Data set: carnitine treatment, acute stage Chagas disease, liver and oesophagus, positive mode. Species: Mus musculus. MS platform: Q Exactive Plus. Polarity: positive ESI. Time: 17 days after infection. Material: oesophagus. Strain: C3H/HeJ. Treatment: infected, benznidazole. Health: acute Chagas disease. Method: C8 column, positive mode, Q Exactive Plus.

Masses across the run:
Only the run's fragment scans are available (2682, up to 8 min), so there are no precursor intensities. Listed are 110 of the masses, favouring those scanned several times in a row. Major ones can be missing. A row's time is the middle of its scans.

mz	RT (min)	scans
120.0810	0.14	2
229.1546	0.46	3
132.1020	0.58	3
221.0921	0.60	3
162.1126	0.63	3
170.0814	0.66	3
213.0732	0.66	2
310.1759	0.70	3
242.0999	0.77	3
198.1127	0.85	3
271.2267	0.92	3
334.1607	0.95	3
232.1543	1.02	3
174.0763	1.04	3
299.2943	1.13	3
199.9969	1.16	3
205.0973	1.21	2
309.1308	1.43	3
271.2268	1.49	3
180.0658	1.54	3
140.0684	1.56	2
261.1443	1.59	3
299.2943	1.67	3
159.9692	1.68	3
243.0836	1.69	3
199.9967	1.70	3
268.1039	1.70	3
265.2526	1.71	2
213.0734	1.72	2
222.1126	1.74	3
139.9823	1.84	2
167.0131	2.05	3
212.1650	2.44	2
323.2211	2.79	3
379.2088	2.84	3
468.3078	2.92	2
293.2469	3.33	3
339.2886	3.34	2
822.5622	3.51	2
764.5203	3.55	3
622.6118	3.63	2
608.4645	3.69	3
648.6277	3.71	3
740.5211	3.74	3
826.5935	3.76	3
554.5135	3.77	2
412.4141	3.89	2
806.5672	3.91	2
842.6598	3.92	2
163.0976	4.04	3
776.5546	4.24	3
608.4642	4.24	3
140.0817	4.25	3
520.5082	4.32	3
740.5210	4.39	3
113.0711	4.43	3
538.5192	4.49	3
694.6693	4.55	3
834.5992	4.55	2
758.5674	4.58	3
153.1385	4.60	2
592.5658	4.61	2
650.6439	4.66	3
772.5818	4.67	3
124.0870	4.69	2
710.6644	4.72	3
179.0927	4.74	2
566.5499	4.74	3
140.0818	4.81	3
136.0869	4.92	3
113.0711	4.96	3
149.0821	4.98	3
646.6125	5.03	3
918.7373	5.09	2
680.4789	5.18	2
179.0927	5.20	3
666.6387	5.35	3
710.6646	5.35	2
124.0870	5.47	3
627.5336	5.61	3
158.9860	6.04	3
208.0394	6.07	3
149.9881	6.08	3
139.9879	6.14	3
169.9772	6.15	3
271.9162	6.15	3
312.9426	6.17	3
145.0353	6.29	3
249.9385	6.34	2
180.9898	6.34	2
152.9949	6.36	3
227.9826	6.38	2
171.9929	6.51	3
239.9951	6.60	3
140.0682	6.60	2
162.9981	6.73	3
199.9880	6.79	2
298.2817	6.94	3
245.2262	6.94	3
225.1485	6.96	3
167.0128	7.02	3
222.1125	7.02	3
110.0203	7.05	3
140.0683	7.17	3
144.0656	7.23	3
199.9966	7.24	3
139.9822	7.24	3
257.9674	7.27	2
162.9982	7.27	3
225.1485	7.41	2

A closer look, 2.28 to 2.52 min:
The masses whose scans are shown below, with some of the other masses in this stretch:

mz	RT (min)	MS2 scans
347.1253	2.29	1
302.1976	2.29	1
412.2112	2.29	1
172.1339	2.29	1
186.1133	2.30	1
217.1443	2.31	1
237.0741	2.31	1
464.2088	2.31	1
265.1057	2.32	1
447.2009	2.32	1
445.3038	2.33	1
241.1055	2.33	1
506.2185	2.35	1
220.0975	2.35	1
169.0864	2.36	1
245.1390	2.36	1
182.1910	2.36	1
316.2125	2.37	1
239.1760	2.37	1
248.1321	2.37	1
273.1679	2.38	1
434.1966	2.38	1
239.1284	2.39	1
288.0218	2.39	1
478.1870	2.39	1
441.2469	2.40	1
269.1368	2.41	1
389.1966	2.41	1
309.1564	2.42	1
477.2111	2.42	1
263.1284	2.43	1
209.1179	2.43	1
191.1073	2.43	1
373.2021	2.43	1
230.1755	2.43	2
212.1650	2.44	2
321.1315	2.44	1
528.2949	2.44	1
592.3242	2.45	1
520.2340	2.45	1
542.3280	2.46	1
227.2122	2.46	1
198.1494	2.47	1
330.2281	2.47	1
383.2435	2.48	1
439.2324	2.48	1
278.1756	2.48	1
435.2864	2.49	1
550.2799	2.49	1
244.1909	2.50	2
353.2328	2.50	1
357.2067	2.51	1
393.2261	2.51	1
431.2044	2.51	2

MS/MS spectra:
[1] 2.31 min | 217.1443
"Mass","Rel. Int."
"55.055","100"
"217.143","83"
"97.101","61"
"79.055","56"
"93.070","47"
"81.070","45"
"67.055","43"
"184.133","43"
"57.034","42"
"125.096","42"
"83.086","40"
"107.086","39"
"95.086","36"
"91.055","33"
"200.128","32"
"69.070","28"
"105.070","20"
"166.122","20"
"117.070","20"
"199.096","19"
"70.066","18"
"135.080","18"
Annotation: Low-mass fragments fit 97.101 C7H13+, 95.086 C7H11+, 83.086 C6H11+, 81.070 C6H9+, 70.066 C4H8N+, 69.070 C5H9+, 67.055 C5H7+, 57.034 C3H5O+, 55.055 C4H7+. Tentative formulas, best first: C12H17N4+, score 0.38.

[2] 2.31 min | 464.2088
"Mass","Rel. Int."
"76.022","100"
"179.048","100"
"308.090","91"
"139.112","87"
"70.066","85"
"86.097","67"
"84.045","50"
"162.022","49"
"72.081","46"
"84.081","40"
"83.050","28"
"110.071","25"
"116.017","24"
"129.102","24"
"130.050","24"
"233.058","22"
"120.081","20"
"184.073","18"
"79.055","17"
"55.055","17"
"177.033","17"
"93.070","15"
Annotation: Likely 4-hydroxynonenal glutathione, CCCCCC(O)C(CC=O)SCC(NC(=O)CCC(N)C(=O)O)C(=O)NCC(=O)O or a close isomer (C19H33N3O8S, [M+H]+). Class: Carboxylic acids and derivatives.
Peak formulas, by exact mass:
  55.055: C4H7+
  70.066: C4H8N+
  72.081: C4H10N+
  76.022: C2H6NS+
  79.055: C6H7+
  83.050: C5H7O+
  84.045: C4H6NO+
  84.081: C5H10N+
  86.097: C5H12N+
  93.070: C7H9+
  110.071: C5H8N3+
  116.017: C4H6NOS+
  120.081: C8H10N+
  129.102: C6H13N2O+
  130.050: C5H8NO3+
  139.112: C9H15O+
  162.022: C5H8NO3S+
  177.033: C5H9N2O3S+
  308.090: C10H18N3O6S+

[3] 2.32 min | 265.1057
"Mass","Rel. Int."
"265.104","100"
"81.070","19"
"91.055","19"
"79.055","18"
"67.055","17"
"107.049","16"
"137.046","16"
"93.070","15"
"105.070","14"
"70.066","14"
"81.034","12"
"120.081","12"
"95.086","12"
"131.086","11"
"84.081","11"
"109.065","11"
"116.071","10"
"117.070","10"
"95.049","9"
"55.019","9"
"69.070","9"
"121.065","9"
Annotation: Low-mass fragments fit 131.086 C10H11+, 121.065 C8H9O+, 120.081 C8H10N+, 117.070 C9H9+, 116.071 C5H10NO2+, 109.065 C7H9O+, 107.049 C7H7O+, 105.070 C8H9+, 95.086 C7H11+, 95.049 C6H7O+, 93.070 C7H9+, 91.055 C7H7+, 84.081 C5H10N+, 81.070 C6H9+, 81.034 C5H5O+, 79.055 C6H7+, 70.066 C4H8N+, 69.070 C5H9+, 67.055 C5H7+, 55.019 C3H3O+.

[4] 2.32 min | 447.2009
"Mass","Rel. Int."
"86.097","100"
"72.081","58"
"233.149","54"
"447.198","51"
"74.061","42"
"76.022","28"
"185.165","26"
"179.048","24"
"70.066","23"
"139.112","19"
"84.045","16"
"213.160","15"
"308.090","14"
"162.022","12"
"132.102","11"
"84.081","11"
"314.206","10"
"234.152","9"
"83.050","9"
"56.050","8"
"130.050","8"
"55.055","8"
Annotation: Low-mass fragments fit 130.050 C5H8NO3+, 86.097 C5H12N+, 84.081 C5H10N+, 84.045 C4H6NO+, 83.050 C5H7O+, 74.061 C3H8NO+, 72.081 C4H10N+, 70.066 C4H8N+, 56.050 C3H6N+, 55.055 C4H7+.

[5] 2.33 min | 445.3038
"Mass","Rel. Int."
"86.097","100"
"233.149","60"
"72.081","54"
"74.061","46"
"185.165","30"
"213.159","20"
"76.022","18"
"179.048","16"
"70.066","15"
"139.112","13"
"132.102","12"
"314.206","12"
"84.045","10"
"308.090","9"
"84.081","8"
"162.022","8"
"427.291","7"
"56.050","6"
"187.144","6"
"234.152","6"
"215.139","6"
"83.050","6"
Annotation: C21H41N4O6+; most likely C21H40N4O6 as [M+H]+. No structure assigned. This scan alone may not settle the call.
Peak formulas, by exact mass:
  56.050: C3H6N+
  70.066: C4H8N+
  72.081: C4H10N+
  74.061: C3H8NO+
  83.050: C5H7O+
  84.045: C4H6NO+
  84.081: C5H10N+
  86.097: C5H12N+
  132.102: C6H14NO2+
  139.112: C9H15O+
  185.165: C10H21N2O+
  187.144: C9H19N2O2+
  213.159: C11H21N2O2+
  215.139: C10H19N2O3+
  233.149: C10H21N2O4+
  314.206: C15H28N3O4+
  427.291: C21H39N4O5+ loss of H2O

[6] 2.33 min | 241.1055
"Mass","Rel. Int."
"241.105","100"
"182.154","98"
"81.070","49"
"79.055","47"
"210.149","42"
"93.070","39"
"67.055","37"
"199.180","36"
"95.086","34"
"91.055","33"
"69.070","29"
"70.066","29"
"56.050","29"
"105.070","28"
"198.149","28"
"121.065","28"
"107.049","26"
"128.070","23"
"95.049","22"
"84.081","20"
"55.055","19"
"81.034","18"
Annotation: Low-mass fragments fit 107.049 C7H7O+, 105.070 C8H9+, 95.086 C7H11+, 95.049 C6H7O+, 93.070 C7H9+, 91.055 C7H7+, 84.081 C5H10N+, 81.070 C6H9+, 79.055 C6H7+, 70.066 C4H8N+, 69.070 C5H9+, 67.055 C5H7+, 56.050 C3H6N+, 55.055 C4H7+.

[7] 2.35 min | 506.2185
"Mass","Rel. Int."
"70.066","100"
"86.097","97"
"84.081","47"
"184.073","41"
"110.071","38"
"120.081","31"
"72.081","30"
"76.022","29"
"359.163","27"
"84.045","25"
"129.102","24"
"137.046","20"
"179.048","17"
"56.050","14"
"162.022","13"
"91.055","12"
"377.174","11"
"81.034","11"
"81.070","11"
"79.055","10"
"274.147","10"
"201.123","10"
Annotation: Low-mass fragments fit 120.081 C8H10N+, 110.071 C5H8N3+, 91.055 C7H7+, 86.097 C5H12N+, 84.081 C5H10N+, 84.045 C4H6NO+, 81.070 C6H9+, 81.034 C5H5O+, 79.055 C6H7+, 72.081 C4H10N+, 70.066 C4H8N+, 56.050 C3H6N+.

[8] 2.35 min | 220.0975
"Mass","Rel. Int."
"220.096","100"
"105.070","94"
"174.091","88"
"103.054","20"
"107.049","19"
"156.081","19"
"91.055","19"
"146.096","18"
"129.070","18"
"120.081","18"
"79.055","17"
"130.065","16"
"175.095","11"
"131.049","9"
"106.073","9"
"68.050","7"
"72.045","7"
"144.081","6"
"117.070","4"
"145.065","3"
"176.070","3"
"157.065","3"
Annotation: The ion is C12H14NO3+. Class: Carboxylic acids and derivatives.
Peak formulas, by exact mass:
  68.050: C4H6N+
  72.045: C3H6NO+
  79.055: C6H7+
  91.055: C7H7+
  103.054: C8H7+
  105.070: C8H9+
  107.049: C7H7O+
  117.070: C9H9+
  120.081: C8H10N+
  129.070: C10H9+ loss of C2H5NO3
  130.065: C9H8N+ loss of C3H6O3
  131.049: C9H7O+ loss of C3H7NO2
  144.081: C10H10N+ loss of C2H4O3
  146.096: C10H12N+ loss of C2H2O3
  156.081: C11H10N+ loss of CH2O2 + H2O
  174.091: C11H12NO+ loss of CH2O2
  220.096: C12H14NO3+ (precursor)

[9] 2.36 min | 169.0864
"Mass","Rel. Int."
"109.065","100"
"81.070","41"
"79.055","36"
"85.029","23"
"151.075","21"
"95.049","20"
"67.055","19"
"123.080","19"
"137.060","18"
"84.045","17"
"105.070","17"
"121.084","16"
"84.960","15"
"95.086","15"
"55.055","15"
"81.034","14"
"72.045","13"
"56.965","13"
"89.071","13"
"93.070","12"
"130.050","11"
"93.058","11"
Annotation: The ion is C9H13O3+.
Peak formulas, by exact mass:
  55.055: C4H7+
  67.055: C5H7+
  79.055: C6H7+ loss of C3H6O3
  81.034: C5H5O+ loss of C4H8O2
  81.070: C6H9+ loss of C3H4O3
  85.029: C4H5O2+ loss of C5H8O
  93.070: C7H9+ loss of C2H4O3
  95.049: C6H7O+ loss of C3H6O2
  95.086: C7H11+ loss of C2H2O3
  105.070: C8H9+ loss of CH2O2 + H2O
  109.065: C7H9O+ loss of C2H4O2
  123.080: C8H11O+ loss of CH2O2
  137.060: C8H9O2+ loss of CH4O
  151.075: C9H11O2+ loss of H2O

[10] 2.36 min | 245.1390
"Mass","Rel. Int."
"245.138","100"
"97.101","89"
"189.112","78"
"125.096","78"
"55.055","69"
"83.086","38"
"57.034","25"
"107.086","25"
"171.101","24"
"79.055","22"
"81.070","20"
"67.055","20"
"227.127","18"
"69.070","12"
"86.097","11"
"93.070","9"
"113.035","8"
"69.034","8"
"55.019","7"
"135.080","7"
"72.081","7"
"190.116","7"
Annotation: Precursor loses C6H10O5 to 83.086. Low-mass fragments fit 107.086 C8H11+, 97.101 C7H13+, 93.070 C7H9+, 86.097 C5H12N+, 83.086 C6H11+, 81.070 C6H9+, 79.055 C6H7+, 72.081 C4H10N+, 69.070 C5H9+, 69.034 C4H5O+, 67.055 C5H7+, 57.034 C3H5O+, 55.055 C4H7+, 55.019 C3H3O+.

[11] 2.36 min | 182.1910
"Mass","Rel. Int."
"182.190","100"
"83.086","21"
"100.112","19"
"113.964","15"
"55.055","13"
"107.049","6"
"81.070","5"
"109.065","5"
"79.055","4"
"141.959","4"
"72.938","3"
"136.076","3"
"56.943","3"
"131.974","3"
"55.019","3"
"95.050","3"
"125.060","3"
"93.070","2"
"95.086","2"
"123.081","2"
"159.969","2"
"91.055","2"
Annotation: The ion is C12H24N+. Class: Organonitrogen compounds.
Peak formulas, by exact mass:
  55.055: C4H7+
  79.055: C6H7+
  81.070: C6H9+
  83.086: C6H11+ loss of C6H13N
  93.070: C7H9+
  95.086: C7H11+ loss of C5H13N
  100.112: C6H14N+ loss of C6H10
  182.190: C12H24N+ (precursor)

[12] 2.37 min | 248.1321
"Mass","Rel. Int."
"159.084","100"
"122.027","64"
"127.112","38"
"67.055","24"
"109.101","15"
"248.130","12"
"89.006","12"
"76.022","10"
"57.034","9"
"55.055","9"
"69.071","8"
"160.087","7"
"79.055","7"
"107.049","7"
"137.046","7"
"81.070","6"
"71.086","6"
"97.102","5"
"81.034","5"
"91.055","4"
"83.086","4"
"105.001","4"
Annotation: C11H22NO3S+; most likely C11H21NO3S as [M+H]+. No structure assigned. Class: Carboxylic acids and derivatives.
Candidates for C11H21NO3S [M+H]+, with the chance of each:
  CCCCCC(=O)CCSCC(N)C(=O)O (in silico) 16%
  something else 84%
Peak formulas, by exact mass:
  55.055: C4H7+
  57.034: C3H5O+
  67.055: C5H7+
  69.071: C5H9+
  71.086: C5H11+
  76.022: C2H6NS+
  79.055: C6H7+
  81.034: C5H5O+
  81.070: C6H9+
  83.086: C6H11+
  89.006: C3H5OS+
  91.055: C7H7+
  97.102: C7H13+
  105.001: C3H5O2S+
  107.049: C7H7O+
  109.101: C8H13+
  122.027: C3H8NO2S+
  127.112: C8H15O+
  159.084: C8H15OS+ loss of C3H7NO2
  248.130: C11H22NO3S+ (precursor)

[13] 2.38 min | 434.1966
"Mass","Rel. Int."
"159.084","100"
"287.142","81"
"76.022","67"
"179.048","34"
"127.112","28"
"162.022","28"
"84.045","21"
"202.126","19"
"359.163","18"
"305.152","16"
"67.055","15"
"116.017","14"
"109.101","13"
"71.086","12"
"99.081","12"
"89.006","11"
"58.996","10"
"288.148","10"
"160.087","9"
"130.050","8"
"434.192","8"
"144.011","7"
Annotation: C18H32N3O7S+; most likely C18H31N3O7S as [M+H]+. No structure assigned. Class: Carboxylic acids and derivatives.
Candidates for C18H31N3O7S [M+H]+, with the chance of each:
  CCCCCC(=O)CCSCC(NC(=O)CCC(N)C(=O)O)C(=O)NCC(=O)O (in silico) 21%
  something else 79%
Peak formulas, by exact mass:
  58.996: C2H3S+
  67.055: C5H7+
  71.086: C5H11+
  76.022: C2H6NS+
  84.045: C4H6NO+
  89.006: C3H5OS+
  99.081: C6H11O+
  109.101: C8H13+
  116.017: C4H6NOS+
  127.112: C8H15O+
  130.050: C5H8NO3+
  144.011: C5H6NO2S+
  159.084: C8H15OS+
  202.126: C10H20NOS+
  287.142: C13H23N2O3S+
  288.148: C16H20N2O3+•
  305.152: C13H25N2O4S+
  359.163: C16H27N2O5S+ loss of C2H5NO2
  434.192: C18H32N3O7S+ (precursor)

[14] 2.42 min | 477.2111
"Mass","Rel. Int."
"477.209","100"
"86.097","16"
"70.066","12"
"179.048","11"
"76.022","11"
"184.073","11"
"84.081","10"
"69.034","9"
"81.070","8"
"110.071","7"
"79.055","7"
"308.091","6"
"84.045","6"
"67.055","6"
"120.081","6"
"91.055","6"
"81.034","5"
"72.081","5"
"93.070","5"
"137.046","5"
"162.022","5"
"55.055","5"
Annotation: Low-mass fragments fit 120.081 C8H10N+, 110.071 C5H8N3+, 93.070 C7H9+, 91.055 C7H7+, 86.097 C5H12N+, 84.081 C5H10N+, 84.045 C4H6NO+, 81.070 C6H9+, 81.034 C5H5O+, 79.055 C6H7+, 72.081 C4H10N+, 70.066 C4H8N+, 69.034 C4H5O+, 67.055 C5H7+, 55.055 C4H7+.

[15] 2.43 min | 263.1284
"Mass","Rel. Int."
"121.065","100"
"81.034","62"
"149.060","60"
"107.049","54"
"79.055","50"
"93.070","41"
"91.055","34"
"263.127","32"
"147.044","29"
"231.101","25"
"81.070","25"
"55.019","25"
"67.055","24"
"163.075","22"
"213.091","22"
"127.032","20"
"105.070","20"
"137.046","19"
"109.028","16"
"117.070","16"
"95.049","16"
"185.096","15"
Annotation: The ion is C15H19O4+.
Peak formulas, by exact mass:
  55.019: C3H3O+
  67.055: C5H7+
  79.055: C6H7+
  81.034: C5H5O+
  81.070: C6H9+
  91.055: C7H7+
  93.070: C7H9+
  95.049: C6H7O+
  105.070: C8H9+
  107.049: C7H7O+
  109.028: C6H5O2+
  117.070: C9H9+
  121.065: C8H9O+
  147.044: C9H7O2+
  149.060: C9H9O2+
  163.075: C10H11O2+
  185.096: C13H13O+ loss of C2H6O3
  213.091: C14H13O2+
  231.101: C14H15O3+ loss of CH4O
  263.127: C15H19O4+ (precursor)

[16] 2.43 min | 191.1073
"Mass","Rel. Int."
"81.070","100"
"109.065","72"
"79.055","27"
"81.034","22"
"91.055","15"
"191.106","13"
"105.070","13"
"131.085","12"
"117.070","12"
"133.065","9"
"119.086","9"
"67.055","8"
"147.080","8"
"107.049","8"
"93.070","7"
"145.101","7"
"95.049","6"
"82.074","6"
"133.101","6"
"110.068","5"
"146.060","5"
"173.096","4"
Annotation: The ion is C12H15O2+.
Peak formulas, by exact mass:
  67.055: C5H7+
  79.055: C6H7+
  81.034: C5H5O+
  81.070: C6H9+
  91.055: C7H7+
  93.070: C7H9+ loss of C5H6O2
  95.049: C6H7O+ loss of C6H8O
  105.070: C8H9+ loss of C4H6O2
  107.049: C7H7O+ loss of C5H8O
  109.065: C7H9O+ loss of C5H6O
  117.070: C9H9+ loss of C3H6O2
  119.086: C9H11+ loss of C3H4O2
  131.085: C10H11+ loss of C2H4O2
  133.065: C9H9O+ loss of C3H6O
  133.101: C10H13+ loss of C2H2O2
  145.101: C11H13+ loss of CH2O2
  147.080: C10H11O+ loss of C2H4O
  173.096: C12H13O+ loss of H2O
  191.106: C12H15O2+ (precursor)

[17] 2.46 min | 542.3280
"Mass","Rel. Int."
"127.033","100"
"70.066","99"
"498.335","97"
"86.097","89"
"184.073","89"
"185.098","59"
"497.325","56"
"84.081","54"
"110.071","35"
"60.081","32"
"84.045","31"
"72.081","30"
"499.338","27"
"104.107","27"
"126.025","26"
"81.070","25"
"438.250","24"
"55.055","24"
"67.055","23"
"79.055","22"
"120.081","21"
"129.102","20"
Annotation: Low-mass fragments fit 120.081 C8H10N+, 110.071 C5H8N3+, 104.107 C5H14NO+, 86.097 C5H12N+, 84.081 C5H10N+, 84.045 C4H6NO+, 81.070 C6H9+, 79.055 C6H7+, 72.081 C4H10N+, 70.066 C4H8N+, 67.055 C5H7+, 60.081 C3H10N+, 55.055 C4H7+.

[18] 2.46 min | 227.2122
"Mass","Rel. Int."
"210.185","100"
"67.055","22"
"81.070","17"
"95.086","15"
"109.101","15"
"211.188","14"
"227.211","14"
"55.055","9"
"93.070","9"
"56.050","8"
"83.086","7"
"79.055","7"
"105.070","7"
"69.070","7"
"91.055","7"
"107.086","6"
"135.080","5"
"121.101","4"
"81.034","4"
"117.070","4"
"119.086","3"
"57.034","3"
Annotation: The ion is C13H27N2O+.
Peak formulas, by exact mass:
  55.055: C4H7+
  56.050: C3H6N+
  67.055: C5H7+
  69.070: C5H9+
  79.055: C6H7+
  81.070: C6H9+
  83.086: C6H11+
  91.055: C7H7+
  93.070: C7H9+
  95.086: C7H11+
  105.070: C8H9+
  107.086: C8H11+
  109.101: C8H13+
  210.185: C13H24NO+ loss of NH3
  227.211: C13H27N2O+ (precursor)

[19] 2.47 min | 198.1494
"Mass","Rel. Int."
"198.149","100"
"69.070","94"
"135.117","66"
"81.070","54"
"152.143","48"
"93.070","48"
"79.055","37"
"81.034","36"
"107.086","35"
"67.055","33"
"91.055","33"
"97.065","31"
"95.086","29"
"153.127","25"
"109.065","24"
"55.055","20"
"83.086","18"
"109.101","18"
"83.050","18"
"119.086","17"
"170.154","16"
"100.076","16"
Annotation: The ion is C11H20NO2+.
Peak formulas, by exact mass:
  55.055: C4H7+
  67.055: C5H7+
  69.070: C5H9+
  79.055: C6H7+
  81.034: C5H5O+
  81.070: C6H9+
  83.050: C5H7O+
  83.086: C6H11+
  91.055: C7H7+
  93.070: C7H9+
  95.086: C7H11+
  97.065: C6H9O+
  100.076: C5H10NO+ loss of C6H10O
  107.086: C8H11+ loss of C3H9NO2
  109.065: C7H9O+ loss of C4H11NO
  109.101: C8H13+ loss of C3H7NO2
  119.086: C9H11+
  135.117: C10H15+ loss of CH5NO2
  152.143: C10H18N+ loss of CH2O2
  153.127: C10H17O+ loss of CH3NO
  170.154: C10H20NO+ loss of CO
  198.149: C11H20NO2+ (precursor)

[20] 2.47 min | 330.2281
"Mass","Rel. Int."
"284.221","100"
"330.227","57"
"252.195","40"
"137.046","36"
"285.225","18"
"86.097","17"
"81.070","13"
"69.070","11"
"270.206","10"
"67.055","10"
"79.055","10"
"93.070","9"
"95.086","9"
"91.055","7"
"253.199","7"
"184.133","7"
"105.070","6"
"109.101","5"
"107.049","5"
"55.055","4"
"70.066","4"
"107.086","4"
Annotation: C17H32NO5+; most likely C17H31NO5 as [M+H]+. No structure assigned.
Peak formulas, by exact mass:
  55.055: C4H7+
  67.055: C5H7+
  69.070: C5H9+
  70.066: C4H8N+
  79.055: C6H7+
  81.070: C6H9+
  86.097: C5H12N+
  91.055: C7H7+
  93.070: C7H9+
  95.086: C7H11+
  105.070: C8H9+
  107.049: C7H7O+
  107.086: C8H11+
  109.101: C8H13+
  137.046: C4H9O5+
  184.133: C10H18NO2+
  252.195: C15H26NO2+ loss of C2H6O3
  270.206: C15H28NO3+ loss of C2H4O2
  284.221: C16H30NO3+ loss of CH2O2
  330.227: C17H32NO5+ (precursor)

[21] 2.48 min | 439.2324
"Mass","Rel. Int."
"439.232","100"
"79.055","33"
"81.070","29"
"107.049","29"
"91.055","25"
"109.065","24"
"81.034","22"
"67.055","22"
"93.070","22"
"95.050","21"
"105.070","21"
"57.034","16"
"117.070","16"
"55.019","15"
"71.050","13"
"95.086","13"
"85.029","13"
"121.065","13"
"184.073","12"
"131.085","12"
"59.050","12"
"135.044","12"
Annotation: Low-mass fragments fit 131.085 C10H11+, 117.070 C9H9+, 109.065 C7H9O+, 107.049 C7H7O+, 105.070 C8H9+, 95.086 C7H11+, 95.050 C6H7O+, 93.070 C7H9+, 91.055 C7H7+, 85.029 C4H5O2+, 81.070 C6H9+, 81.034 C5H5O+, 79.055 C6H7+, 71.050 C4H7O+, 67.055 C5H7+, 59.050 C3H7O+, 57.034 C3H5O+, 55.019 C3H3O+.

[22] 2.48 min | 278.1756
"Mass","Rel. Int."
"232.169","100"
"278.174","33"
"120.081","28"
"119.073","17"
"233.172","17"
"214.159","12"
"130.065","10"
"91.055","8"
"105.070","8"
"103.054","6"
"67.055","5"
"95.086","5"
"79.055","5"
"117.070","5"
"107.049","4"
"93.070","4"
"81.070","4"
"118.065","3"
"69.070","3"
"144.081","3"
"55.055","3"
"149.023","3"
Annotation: C16H24NO3+; most likely C16H23NO3 as [M+H]+. No structure assigned. Class: Carboxylic acids and derivatives.
Candidates for C16H23NO3 [M+H]+, with the chance of each:
  CCCCCC(=O)CNC(Cc1ccccc1)C(=O)O (in silico) 18%
  something else 82%
Peak formulas, by exact mass:
  67.055: C5H7+
  79.055: C6H7+
  91.055: C7H7+
  95.086: C7H11+
  103.054: C8H7+
  105.070: C8H9+
  107.049: C7H7O+
  117.070: C9H9+
  119.073: C8H9N+•
  120.081: C8H10N+
  130.065: C9H8N+
  214.159: C15H20N+ loss of CH2O2 + H2O
  232.169: C15H22NO+ loss of CH2O2
  278.174: C16H24NO3+ (precursor)

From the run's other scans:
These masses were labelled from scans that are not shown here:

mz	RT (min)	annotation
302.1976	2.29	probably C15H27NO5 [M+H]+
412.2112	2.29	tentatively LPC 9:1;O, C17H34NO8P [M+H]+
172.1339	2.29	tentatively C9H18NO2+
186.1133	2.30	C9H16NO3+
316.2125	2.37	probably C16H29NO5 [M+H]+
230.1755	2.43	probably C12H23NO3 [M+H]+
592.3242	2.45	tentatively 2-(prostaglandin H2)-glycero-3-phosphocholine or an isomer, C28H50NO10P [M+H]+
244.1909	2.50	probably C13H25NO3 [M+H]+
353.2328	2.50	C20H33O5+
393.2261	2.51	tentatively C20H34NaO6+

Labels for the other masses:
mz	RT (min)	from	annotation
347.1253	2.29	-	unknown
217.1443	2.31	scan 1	unknown
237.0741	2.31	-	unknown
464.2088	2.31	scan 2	likely 4-hydroxynonenal glutathione or an isomer, C19H33N3O8S [M+H]+
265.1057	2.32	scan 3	unknown
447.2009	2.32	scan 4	unknown
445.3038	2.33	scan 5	probably C21H40N4O6 [M+H]+
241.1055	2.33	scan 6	unknown
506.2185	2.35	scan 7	unknown
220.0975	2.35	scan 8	C12H14NO3+
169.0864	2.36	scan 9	C9H13O3+
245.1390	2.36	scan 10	unknown
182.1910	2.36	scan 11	C12H24N+
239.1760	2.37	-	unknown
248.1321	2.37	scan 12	probably C11H21NO3S [M+H]+
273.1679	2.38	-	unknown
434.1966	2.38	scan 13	probably C18H31N3O7S [M+H]+
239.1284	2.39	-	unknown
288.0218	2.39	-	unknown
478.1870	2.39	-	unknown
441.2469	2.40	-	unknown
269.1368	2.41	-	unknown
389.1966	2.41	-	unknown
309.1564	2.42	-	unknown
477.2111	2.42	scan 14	unknown
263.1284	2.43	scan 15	C15H19O4+
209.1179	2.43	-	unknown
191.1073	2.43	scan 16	C12H15O2+
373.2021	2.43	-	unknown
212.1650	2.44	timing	probably [M+H-H2O]+ of the molecule that gives 230.1755 (C12H23NO3)
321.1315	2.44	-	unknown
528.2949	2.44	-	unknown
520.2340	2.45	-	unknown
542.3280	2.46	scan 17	unknown
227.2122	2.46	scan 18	C13H27N2O+
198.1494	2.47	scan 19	C11H20NO2+
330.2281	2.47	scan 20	probably C17H31NO5 [M+H]+
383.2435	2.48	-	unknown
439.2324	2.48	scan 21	unknown
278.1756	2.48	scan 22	probably C16H23NO3 [M+H]+
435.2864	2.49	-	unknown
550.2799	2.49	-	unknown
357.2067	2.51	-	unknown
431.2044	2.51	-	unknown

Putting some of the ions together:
- At 2.43 min, 2 masses probably come from one molecule, C12H23NO3: 230.1755 [M+H]+ and 212.1650 [M+H-H2O]+.